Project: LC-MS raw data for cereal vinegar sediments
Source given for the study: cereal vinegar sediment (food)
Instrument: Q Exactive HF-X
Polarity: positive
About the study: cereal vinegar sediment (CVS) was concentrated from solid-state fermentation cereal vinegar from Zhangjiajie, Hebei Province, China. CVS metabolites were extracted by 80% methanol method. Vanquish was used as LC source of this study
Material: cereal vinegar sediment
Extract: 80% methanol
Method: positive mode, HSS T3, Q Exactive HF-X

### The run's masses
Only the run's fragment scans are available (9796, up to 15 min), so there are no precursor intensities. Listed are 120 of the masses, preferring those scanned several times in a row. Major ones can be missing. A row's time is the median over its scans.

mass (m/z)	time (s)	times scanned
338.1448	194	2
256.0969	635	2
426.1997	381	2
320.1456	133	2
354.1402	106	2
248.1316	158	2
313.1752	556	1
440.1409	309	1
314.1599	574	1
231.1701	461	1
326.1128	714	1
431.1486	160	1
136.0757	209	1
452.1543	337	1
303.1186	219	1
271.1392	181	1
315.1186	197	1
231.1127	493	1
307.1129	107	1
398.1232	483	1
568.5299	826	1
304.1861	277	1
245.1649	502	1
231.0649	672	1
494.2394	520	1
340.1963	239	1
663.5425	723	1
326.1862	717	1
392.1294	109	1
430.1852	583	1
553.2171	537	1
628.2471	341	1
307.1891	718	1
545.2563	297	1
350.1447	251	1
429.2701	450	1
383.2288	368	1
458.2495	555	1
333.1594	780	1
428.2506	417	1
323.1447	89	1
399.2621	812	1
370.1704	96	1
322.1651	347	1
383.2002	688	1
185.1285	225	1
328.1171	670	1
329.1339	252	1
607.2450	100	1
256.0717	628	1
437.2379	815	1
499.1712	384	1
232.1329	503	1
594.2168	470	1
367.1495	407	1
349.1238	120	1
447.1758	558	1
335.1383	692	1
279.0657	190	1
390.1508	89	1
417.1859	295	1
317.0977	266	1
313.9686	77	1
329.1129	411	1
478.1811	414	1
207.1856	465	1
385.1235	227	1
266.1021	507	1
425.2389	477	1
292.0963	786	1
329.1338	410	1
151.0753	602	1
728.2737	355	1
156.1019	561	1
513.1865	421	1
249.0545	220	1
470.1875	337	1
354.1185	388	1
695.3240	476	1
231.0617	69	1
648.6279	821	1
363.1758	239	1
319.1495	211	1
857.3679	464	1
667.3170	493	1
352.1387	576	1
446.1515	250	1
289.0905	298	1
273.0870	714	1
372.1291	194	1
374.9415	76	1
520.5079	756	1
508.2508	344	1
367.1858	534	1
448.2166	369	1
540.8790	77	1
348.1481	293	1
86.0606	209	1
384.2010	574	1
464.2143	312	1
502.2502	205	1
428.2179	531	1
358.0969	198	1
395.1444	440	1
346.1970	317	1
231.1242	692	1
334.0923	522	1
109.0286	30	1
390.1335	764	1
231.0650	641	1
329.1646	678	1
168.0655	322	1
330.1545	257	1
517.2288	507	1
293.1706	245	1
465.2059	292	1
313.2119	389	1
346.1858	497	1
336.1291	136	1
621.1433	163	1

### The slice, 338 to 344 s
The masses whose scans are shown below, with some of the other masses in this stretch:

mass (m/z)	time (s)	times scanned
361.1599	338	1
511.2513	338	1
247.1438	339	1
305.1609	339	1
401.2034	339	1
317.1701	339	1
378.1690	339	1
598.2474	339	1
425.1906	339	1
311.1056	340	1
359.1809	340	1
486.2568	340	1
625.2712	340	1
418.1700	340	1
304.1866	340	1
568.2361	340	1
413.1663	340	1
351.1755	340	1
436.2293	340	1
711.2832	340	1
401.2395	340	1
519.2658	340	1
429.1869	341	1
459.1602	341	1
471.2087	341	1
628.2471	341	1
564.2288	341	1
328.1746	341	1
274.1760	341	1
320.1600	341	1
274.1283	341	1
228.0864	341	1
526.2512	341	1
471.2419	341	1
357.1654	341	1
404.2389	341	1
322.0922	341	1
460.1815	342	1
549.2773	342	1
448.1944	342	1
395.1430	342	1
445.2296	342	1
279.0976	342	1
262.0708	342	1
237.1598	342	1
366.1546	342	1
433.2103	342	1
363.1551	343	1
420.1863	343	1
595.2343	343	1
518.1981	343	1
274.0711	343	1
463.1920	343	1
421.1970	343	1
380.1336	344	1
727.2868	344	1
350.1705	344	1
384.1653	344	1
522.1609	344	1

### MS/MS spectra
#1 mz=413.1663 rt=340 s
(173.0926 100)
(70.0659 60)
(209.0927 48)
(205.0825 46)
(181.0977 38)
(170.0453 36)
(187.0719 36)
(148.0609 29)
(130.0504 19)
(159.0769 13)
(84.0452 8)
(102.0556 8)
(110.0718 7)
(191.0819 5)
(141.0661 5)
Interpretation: Ion C17H25N4O8+, likely [M+H]+ of C17H24N4O8; structure open.
Fragment ions: 70.0659 = C4H8N+; 84.0452 = C4H6NO+; 102.0556 = C4H8NO2+; 110.0718 = C5H8N3+; 130.0504 = C5H8NO3+; 141.0661 = C6H9N2O2+; 148.0609 = C5H10NO4+; 159.0769 = C6H11N2O3+; 170.0453 = C7H8NO4+; 173.0926 = C7H13N2O3+; 181.0977 = C9H13N2O2+; 187.0719 = C7H11N2O4+; 191.0819 = C10H11N2O2+; 205.0825 = C7H13N2O5+; 209.0927 = C10H13N2O3+

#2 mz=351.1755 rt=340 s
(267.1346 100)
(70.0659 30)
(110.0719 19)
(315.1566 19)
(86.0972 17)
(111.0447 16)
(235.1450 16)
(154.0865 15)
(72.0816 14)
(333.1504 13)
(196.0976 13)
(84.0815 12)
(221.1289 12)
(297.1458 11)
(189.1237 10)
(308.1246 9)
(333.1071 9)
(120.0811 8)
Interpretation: Ion C14H27N2O8+, likely [M+H]+ of C14H26N2O8; structure open.
Fragment ions: 70.0659 = C4H8N+; 72.0816 = C4H10N+; 84.0815 = C5H10N+; 86.0972 = C5H12N+; 111.0447 = C6H7O2+; 120.0811 = C8H10N+; 154.0865 = C8H12NO2+; 189.1237 = C8H17N2O3+; 221.1289 = C12H17N2O2+; 235.1450 = C13H19N2O2+; 267.1346 = C13H19N2O4+; 297.1458 = C14H21N2O5+ (loss of 3 H2O); 315.1566 = C14H23N2O6+ (loss of 2 H2O)

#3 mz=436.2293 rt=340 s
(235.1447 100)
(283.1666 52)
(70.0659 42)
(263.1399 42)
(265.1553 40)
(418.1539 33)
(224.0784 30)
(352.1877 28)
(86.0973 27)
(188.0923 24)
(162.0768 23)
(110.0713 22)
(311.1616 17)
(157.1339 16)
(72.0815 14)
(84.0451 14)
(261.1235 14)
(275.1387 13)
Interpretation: Fragments with one fitting formula: 162.0768 C6H12NO4+, 157.1339 C8H17N2O+, 110.0713 C5H8N3+, 86.0973 C5H12N+, 84.0451 C4H6NO+, 72.0815 C4H10N+, 70.0659 C4H8N+. Often a marker: 110.0713 (histidine immonium), 86.0973 (leucine or isoleucine immonium), 70.0659 (proline immonium); isomers are possible.

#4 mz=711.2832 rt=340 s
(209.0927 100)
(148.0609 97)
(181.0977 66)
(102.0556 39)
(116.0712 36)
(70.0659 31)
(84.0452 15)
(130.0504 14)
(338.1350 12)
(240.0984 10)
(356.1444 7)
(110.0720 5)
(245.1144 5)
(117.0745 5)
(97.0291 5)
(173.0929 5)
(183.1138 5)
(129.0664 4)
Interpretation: Fragments with one fitting formula: 130.0504 C5H8NO3+, 116.0712 C5H10NO2+, 110.0720 C5H8N3+, 102.0556 C4H8NO2+, 84.0452 C4H6NO+, 70.0659 C4H8N+. Often a marker: 84.0452 (glutamate or glutamine fragment), 70.0659 (proline immonium); isomers are possible.

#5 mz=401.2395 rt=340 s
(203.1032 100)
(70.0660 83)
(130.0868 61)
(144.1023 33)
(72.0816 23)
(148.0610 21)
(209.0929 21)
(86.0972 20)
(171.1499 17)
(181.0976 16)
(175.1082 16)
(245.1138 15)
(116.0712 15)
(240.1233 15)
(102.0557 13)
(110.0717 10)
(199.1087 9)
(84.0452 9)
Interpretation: Ion C18H33N4O6+, likely [M+H]+ of C18H32N4O6; structure open.
Fragment ions: 70.0660 = C4H8N+; 72.0816 = C4H10N+; 84.0452 = C4H6NO+; 86.0972 = C5H12N+; 102.0557 = C4H8NO2+; 110.0717 = C5H8N3+; 116.0712 = C5H10NO2+; 130.0868 = C6H12NO2+; 144.1023 = C7H14NO2+; 148.0610 = C5H10NO4+; 171.1499 = C9H19N2O+; 175.1082 = C7H15N2O3+; 181.0976 = C9H13N2O2+; 199.1087 = C9H15N2O3+; 203.1032 = C8H15N2O4+; 209.0929 = C10H13N2O3+; 240.1233 = C12H18NO4+; 245.1138 = C10H17N2O5+

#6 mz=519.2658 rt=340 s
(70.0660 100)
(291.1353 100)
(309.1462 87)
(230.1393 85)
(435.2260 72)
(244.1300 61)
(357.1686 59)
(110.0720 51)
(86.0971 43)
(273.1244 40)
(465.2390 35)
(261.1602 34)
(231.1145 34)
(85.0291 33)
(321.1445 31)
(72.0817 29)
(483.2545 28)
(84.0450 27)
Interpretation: Fragments with one fitting formula: 110.0720 C5H8N3+, 86.0971 C5H12N+, 85.0291 C4H5O2+, 84.0450 C4H6NO+, 72.0817 C4H10N+, 70.0660 C4H8N+. Often a marker: 110.0720 (histidine immonium), 86.0971 (leucine or isoleucine immonium), 84.0450 (glutamate or glutamine fragment); isomers are possible.

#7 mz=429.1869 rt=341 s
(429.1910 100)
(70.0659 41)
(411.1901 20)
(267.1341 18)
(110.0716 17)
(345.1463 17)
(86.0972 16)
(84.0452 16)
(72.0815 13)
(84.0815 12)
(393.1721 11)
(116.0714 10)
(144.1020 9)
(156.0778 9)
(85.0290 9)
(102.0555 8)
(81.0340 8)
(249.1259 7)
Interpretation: Precursor loses C6H12O6 to 249.1259. Fragments with one fitting formula: 156.0778 C6H10N3O2+, 116.0714 C5H10NO2+, 110.0716 C5H8N3+, 102.0555 C4H8NO2+, 86.0972 C5H12N+, 85.0290 C4H5O2+, 84.0815 C5H10N+, 84.0452 C4H6NO+, 81.0340 C5H5O+, 72.0815 C4H10N+, 70.0659 C4H8N+. Often a marker: 110.0716 (histidine immonium), 86.0972 (leucine or isoleucine immonium), 84.0815 (lysine or pipecolate immonium); isomers are possible.

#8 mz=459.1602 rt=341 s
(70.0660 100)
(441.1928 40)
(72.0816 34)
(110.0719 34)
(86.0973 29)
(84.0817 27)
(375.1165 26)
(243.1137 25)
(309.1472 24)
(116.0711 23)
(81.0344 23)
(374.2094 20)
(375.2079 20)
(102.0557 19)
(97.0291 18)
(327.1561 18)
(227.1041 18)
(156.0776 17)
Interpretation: Fragments with one fitting formula: 156.0776 C6H10N3O2+, 116.0711 C5H10NO2+, 110.0719 C5H8N3+, 102.0557 C4H8NO2+, 97.0291 C5H5O2+, 86.0973 C5H12N+, 84.0817 C5H10N+, 81.0344 C5H5O+, 72.0816 C4H10N+, 70.0660 C4H8N+. Often a marker: 110.0719 (histidine immonium), 86.0973 (leucine or isoleucine immonium), 84.0817 (lysine or pipecolate immonium); isomers are possible.

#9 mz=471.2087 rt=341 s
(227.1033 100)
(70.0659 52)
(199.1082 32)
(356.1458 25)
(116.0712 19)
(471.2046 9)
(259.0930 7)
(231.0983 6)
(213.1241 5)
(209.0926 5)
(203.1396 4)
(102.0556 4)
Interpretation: Ion C20H31N4O9+, likely [M+H]+ of C20H30N4O9; structure open.
Fragment ions: 70.0659 = C4H8N+; 102.0556 = C4H8NO2+; 116.0712 = C5H10NO2+; 199.1082 = C9H15N2O3+; 203.1396 = C9H19N2O3+; 209.0926 = C10H13N2O3+; 213.1241 = C10H17N2O3+; 227.1033 = C10H15N2O4+; 231.0983 = C9H15N2O5+; 259.0930 = C10H15N2O6+; 356.1458 = C15H22N3O7+

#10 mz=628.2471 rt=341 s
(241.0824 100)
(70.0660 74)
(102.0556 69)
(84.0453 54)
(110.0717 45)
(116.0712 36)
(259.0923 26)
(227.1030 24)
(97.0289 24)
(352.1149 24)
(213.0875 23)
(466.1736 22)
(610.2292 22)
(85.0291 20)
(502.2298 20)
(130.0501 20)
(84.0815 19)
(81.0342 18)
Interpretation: Fragments with one fitting formula: 130.0501 C5H8NO3+, 116.0712 C5H10NO2+, 110.0717 C5H8N3+, 102.0556 C4H8NO2+, 97.0289 C5H5O2+, 85.0291 C4H5O2+, 84.0815 C5H10N+, 84.0453 C4H6NO+, 81.0342 C5H5O+, 70.0660 C4H8N+. Often a marker: 110.0717 (histidine immonium), 84.0815 (lysine or pipecolate immonium), 84.0453 (glutamate or glutamine fragment); isomers are possible.

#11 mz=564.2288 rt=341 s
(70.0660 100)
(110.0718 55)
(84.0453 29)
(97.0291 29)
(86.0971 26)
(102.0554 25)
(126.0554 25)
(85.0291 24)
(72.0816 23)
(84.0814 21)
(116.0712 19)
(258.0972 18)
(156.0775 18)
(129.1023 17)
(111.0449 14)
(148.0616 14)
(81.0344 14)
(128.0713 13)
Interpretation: Fragments with one fitting formula: 156.0775 C6H10N3O2+, 128.0713 C6H10NO2+, 126.0554 C6H8NO2+, 116.0712 C5H10NO2+, 111.0449 C6H7O2+, 110.0718 C5H8N3+, 102.0554 C4H8NO2+, 97.0291 C5H5O2+, 86.0971 C5H12N+, 85.0291 C4H5O2+, 84.0814 C5H10N+, 84.0453 C4H6NO+, 81.0344 C5H5O+, 72.0816 C4H10N+, 70.0660 C4H8N+. Often a marker: 110.0718 (histidine immonium), 86.0971 (leucine or isoleucine immonium), 84.0814 (lysine or pipecolate immonium); isomers are possible.

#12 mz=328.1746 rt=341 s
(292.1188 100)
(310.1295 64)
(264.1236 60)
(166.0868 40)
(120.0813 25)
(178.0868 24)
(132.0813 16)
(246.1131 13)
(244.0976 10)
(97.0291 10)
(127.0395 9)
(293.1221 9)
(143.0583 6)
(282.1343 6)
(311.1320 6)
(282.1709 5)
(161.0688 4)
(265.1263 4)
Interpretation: Fragments with one fitting formula: 132.0813 C9H10N+, 127.0395 C6H7O3+, 120.0813 C8H10N+, 97.0291 C5H5O2+. Often a marker: 120.0813 (phenylalanine immonium); isomers are possible.

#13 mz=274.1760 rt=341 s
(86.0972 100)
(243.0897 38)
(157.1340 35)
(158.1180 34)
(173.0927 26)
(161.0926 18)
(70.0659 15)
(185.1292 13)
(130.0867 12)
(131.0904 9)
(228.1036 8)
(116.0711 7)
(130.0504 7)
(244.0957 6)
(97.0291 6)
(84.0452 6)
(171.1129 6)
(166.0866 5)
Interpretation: Ion C12H24N3O4+, likely [M+H]+ of C12H23N3O4; structure open.
Fragment ions: 70.0659 = C4H8N+; 84.0452 = C4H6NO+; 86.0972 = C5H12N+; 97.0291 = C5H5O2+; 116.0711 = C5H10NO2+; 130.0504 = C5H8NO3+; 130.0867 = C6H12NO2+; 157.1340 = C8H17N2O+; 158.1180 = C8H16NO2+; 161.0926 = C6H13N2O3+; 166.0866 = C9H12NO2+; 171.1129 = C8H15N2O2+; 173.0927 = C7H13N2O3+; 185.1292 = C9H17N2O2+ (loss of C3H7NO2)

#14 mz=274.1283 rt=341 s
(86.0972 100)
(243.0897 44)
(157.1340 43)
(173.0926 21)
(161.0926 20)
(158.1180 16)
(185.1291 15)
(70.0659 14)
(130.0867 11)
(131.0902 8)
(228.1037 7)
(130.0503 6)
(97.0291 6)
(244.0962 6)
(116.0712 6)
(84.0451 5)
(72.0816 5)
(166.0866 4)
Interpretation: Best ion formula, uncertain: C12H20NO6+.

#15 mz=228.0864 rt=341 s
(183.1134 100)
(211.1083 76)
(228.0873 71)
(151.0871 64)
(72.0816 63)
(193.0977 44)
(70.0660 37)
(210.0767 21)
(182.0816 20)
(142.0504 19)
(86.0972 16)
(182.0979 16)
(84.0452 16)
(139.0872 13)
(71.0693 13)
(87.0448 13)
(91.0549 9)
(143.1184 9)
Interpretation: Best ion formula, uncertain: C10H14NO5+.

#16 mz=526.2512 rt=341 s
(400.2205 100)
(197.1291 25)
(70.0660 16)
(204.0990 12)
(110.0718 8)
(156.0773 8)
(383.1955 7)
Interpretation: Fragments with one fitting formula: 156.0773 C6H10N3O2+, 110.0718 C5H8N3+, 70.0660 C4H8N+. Often a marker: 70.0660 (proline immonium); isomers are possible.

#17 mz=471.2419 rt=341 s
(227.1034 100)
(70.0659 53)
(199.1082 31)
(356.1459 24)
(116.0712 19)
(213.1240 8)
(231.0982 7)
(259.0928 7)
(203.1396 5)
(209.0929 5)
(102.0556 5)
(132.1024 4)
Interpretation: Fragments with one fitting formula: 116.0712 C5H10NO2+, 70.0659 C4H8N+. Often a marker: 70.0659 (proline immonium); isomers are possible.

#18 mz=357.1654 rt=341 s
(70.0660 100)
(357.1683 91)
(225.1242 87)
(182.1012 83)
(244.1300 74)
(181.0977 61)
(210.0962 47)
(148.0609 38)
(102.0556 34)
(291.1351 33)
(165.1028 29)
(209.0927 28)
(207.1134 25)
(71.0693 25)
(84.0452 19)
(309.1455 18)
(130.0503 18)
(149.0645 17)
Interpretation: Best ion formula, uncertain: C16H25N2O7+.
Fragment ions: 70.0660 = C4H8N+; 84.0452 = C4H6NO+; 102.0556 = C4H8NO2+; 130.0503 = C5H8NO3+; 148.0609 = C5H10NO4+; 165.1028 = C9H13N2O+; 181.0977 = C9H13N2O2+; 207.1134 = C11H15N2O2+; 209.0927 = C10H13N2O3+; 225.1242 = C11H17N2O3+; 291.1351 = C15H19N2O4+; 309.1455 = C15H21N2O5+ (loss of CH4O2); 357.1683 = C16H25N2O7+ precursor

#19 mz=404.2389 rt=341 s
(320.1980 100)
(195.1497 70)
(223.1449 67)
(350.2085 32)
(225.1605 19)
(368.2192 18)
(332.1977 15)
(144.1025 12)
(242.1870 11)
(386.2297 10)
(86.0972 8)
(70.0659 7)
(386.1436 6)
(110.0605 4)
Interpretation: Ion C18H34N3O7+, likely [M+H]+ of C18H33N3O7; structure open. Class: Carboxylic acids and derivatives.
Fragment ions: 70.0659 = C4H8N+; 86.0972 = C5H12N+; 110.0605 = C6H8NO+; 144.1025 = C7H14NO2+; 195.1497 = C11H19N2O+; 223.1449 = C12H19N2O2+; 225.1605 = C12H21N2O2+; 242.1870 = C12H24N3O2+; 320.1980 = C17H26N3O3+; 332.1977 = C18H26N3O3+; 350.2085 = C18H28N3O4+ (loss of 3 H2O); 368.2192 = C18H30N3O5+ (loss of 2 H2O); 386.2297 = C18H32N3O6+ (loss of H2O)

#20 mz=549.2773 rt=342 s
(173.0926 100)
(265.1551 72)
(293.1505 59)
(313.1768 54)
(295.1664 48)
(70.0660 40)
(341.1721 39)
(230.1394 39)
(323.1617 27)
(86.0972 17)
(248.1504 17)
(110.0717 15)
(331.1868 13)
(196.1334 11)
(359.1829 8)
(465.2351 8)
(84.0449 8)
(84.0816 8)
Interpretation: Best ion formula, uncertain: C23H41N4O11+. This ion alone may not settle the call.
Fragment ions: 70.0660 = C4H8N+; 84.0449 = C4H6NO+; 84.0816 = C5H10N+; 86.0972 = C5H12N+; 110.0717 = C5H8N3+; 173.0926 = C7H13N2O3+; 196.1334 = C11H18NO2+; 230.1394 = C11H20NO4+; 248.1504 = C11H22NO5+; 265.1551 = C14H21N2O3+; 293.1505 = C15H21N2O4+; 295.1664 = C15H23N2O4+; 313.1768 = C15H25N2O5+; 323.1617 = C16H23N2O5+; 331.1868 = C15H27N2O6+; 341.1721 = C16H25N2O6+; 359.1829 = C16H27N2O7+

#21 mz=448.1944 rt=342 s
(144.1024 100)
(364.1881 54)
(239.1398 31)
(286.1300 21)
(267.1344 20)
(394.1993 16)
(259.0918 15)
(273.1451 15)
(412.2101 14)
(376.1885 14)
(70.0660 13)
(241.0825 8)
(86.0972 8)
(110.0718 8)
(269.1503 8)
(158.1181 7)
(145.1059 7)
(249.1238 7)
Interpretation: Fragments with one fitting formula: 158.1181 C8H16NO2+, 144.1024 C7H14NO2+, 110.0718 C5H8N3+, 86.0972 C5H12N+, 70.0660 C4H8N+.

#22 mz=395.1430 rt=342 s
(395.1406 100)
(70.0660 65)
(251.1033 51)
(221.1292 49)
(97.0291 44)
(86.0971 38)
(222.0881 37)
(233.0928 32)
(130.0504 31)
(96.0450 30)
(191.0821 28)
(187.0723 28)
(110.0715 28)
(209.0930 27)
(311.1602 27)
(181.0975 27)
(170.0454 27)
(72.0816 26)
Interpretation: Fragments with one fitting formula: 130.0504 C5H8NO3+, 110.0715 C5H8N3+, 97.0291 C5H5O2+, 96.0450 C5H6NO+, 86.0971 C5H12N+, 72.0816 C4H10N+, 70.0660 C4H8N+. Often a marker: 110.0715 (histidine immonium), 86.0971 (leucine or isoleucine immonium), 70.0660 (proline immonium); isomers are possible.

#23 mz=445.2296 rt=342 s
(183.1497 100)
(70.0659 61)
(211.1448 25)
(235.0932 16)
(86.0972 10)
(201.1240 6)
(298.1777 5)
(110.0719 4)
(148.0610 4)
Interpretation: Ion C19H33N4O8+, likely [M+H]+ of C19H32N4O8; structure open.
Fragment ions: 70.0659 = C4H8N+; 86.0972 = C5H12N+; 110.0719 = C5H8N3+; 148.0610 = C5H10NO4+; 183.1497 = C10H19N2O+; 201.1240 = C9H17N2O3+; 211.1448 = C11H19N2O2+; 235.0932 = C8H15N2O6+; 298.1777 = C14H24N3O4+

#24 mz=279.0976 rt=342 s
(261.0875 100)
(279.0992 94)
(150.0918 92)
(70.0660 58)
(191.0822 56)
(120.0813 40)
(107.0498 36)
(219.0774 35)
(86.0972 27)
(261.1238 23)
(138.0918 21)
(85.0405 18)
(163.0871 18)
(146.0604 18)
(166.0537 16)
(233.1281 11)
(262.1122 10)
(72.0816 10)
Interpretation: Ion C13H15N2O5+, likely [M+H]+ of C13H14N2O5; structure open.
Fragment ions: 70.0660 = C4H8N+; 72.0816 = C4H10N+; 85.0405 = C3H5N2O+; 107.0498 = C7H7O+; 120.0813 = C8H10N+; 138.0918 = C8H12NO+; 146.0604 = C9H8NO+; 150.0918 = C9H12NO+; 163.0871 = C9H11N2O+; 166.0537 = C11H6N2+•; 191.0822 = C10H11N2O2+ (loss of C3H4O3); 219.0774 = C11H11N2O3+ (loss of C2H4O2); 261.0875 = C13H13N2O4+ (loss of H2O); 279.0992 = C13H15N2O5+ precursor
Ranked candidates for C13H14N2O5 [M+H]+: O=C(O)CC1NC(=O)C(Cc2ccc(O)cc2)NC1=O (in silico) 12%; not listed 88%

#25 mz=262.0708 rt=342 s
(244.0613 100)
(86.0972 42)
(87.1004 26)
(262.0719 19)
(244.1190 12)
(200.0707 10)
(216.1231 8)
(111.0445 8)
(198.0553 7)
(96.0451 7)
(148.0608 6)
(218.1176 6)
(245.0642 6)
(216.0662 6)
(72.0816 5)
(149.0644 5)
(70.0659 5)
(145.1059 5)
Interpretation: Ion C13H12NO5+, likely [M+H]+ of C13H11NO5; structure open.
Fragment ions: 96.0451 = C5H6NO+; 111.0445 = C6H7O2+; 198.0553 = C12H8NO2+ (loss of CH2O2 + H2O); 200.0707 = C12H10NO2+ (loss of CH2O3); 216.0662 = C12H10NO3+ (loss of CH2O2); 244.0613 = C13H10NO4+ (loss of H2O); 262.0719 = C13H12NO5+ precursor

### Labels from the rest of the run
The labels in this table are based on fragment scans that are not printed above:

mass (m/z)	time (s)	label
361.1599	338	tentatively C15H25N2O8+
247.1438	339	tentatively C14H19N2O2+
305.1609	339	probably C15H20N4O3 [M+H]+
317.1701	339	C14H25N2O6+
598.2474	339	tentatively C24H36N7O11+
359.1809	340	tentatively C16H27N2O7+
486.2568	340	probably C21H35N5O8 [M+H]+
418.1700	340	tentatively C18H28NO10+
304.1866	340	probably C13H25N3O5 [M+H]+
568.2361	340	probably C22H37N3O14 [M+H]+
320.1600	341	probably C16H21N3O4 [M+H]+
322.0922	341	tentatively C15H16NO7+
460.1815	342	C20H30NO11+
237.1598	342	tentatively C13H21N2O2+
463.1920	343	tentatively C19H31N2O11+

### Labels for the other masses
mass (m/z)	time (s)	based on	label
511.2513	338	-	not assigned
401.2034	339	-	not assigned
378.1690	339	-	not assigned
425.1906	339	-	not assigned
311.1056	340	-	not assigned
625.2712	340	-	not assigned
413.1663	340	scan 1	probably C17H24N4O8 [M+H]+
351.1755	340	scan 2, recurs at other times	probably C14H26N2O8 [M+H]+ (perhaps background, or a peak's tail)
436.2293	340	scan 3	not assigned
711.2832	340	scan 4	not assigned
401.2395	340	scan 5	probably C18H32N4O6 [M+H]+
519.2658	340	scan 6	not assigned
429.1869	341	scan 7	not assigned
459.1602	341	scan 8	not assigned
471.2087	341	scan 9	probably C20H30N4O9 [M+H]+
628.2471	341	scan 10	not assigned
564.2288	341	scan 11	not assigned
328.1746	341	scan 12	not assigned
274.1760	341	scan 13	probably C12H23N3O4 [M+H]+
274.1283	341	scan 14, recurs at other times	tentatively C12H20NO6+ (perhaps background, or a peak's tail)
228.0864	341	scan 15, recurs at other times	tentatively C10H14NO5+ (perhaps background, or a peak's tail)
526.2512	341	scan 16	not assigned
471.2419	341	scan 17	not assigned
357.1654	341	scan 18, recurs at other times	tentatively C16H25N2O7+ (perhaps background, or a peak's tail)
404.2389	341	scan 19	probably C18H33N3O7 [M+H]+
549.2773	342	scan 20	tentatively C23H41N4O11+
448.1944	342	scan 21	not assigned
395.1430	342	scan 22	not assigned
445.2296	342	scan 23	probably C19H32N4O8 [M+H]+
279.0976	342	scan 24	probably C13H14N2O5 [M+H]+
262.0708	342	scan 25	probably C13H11NO5 [M+H]+
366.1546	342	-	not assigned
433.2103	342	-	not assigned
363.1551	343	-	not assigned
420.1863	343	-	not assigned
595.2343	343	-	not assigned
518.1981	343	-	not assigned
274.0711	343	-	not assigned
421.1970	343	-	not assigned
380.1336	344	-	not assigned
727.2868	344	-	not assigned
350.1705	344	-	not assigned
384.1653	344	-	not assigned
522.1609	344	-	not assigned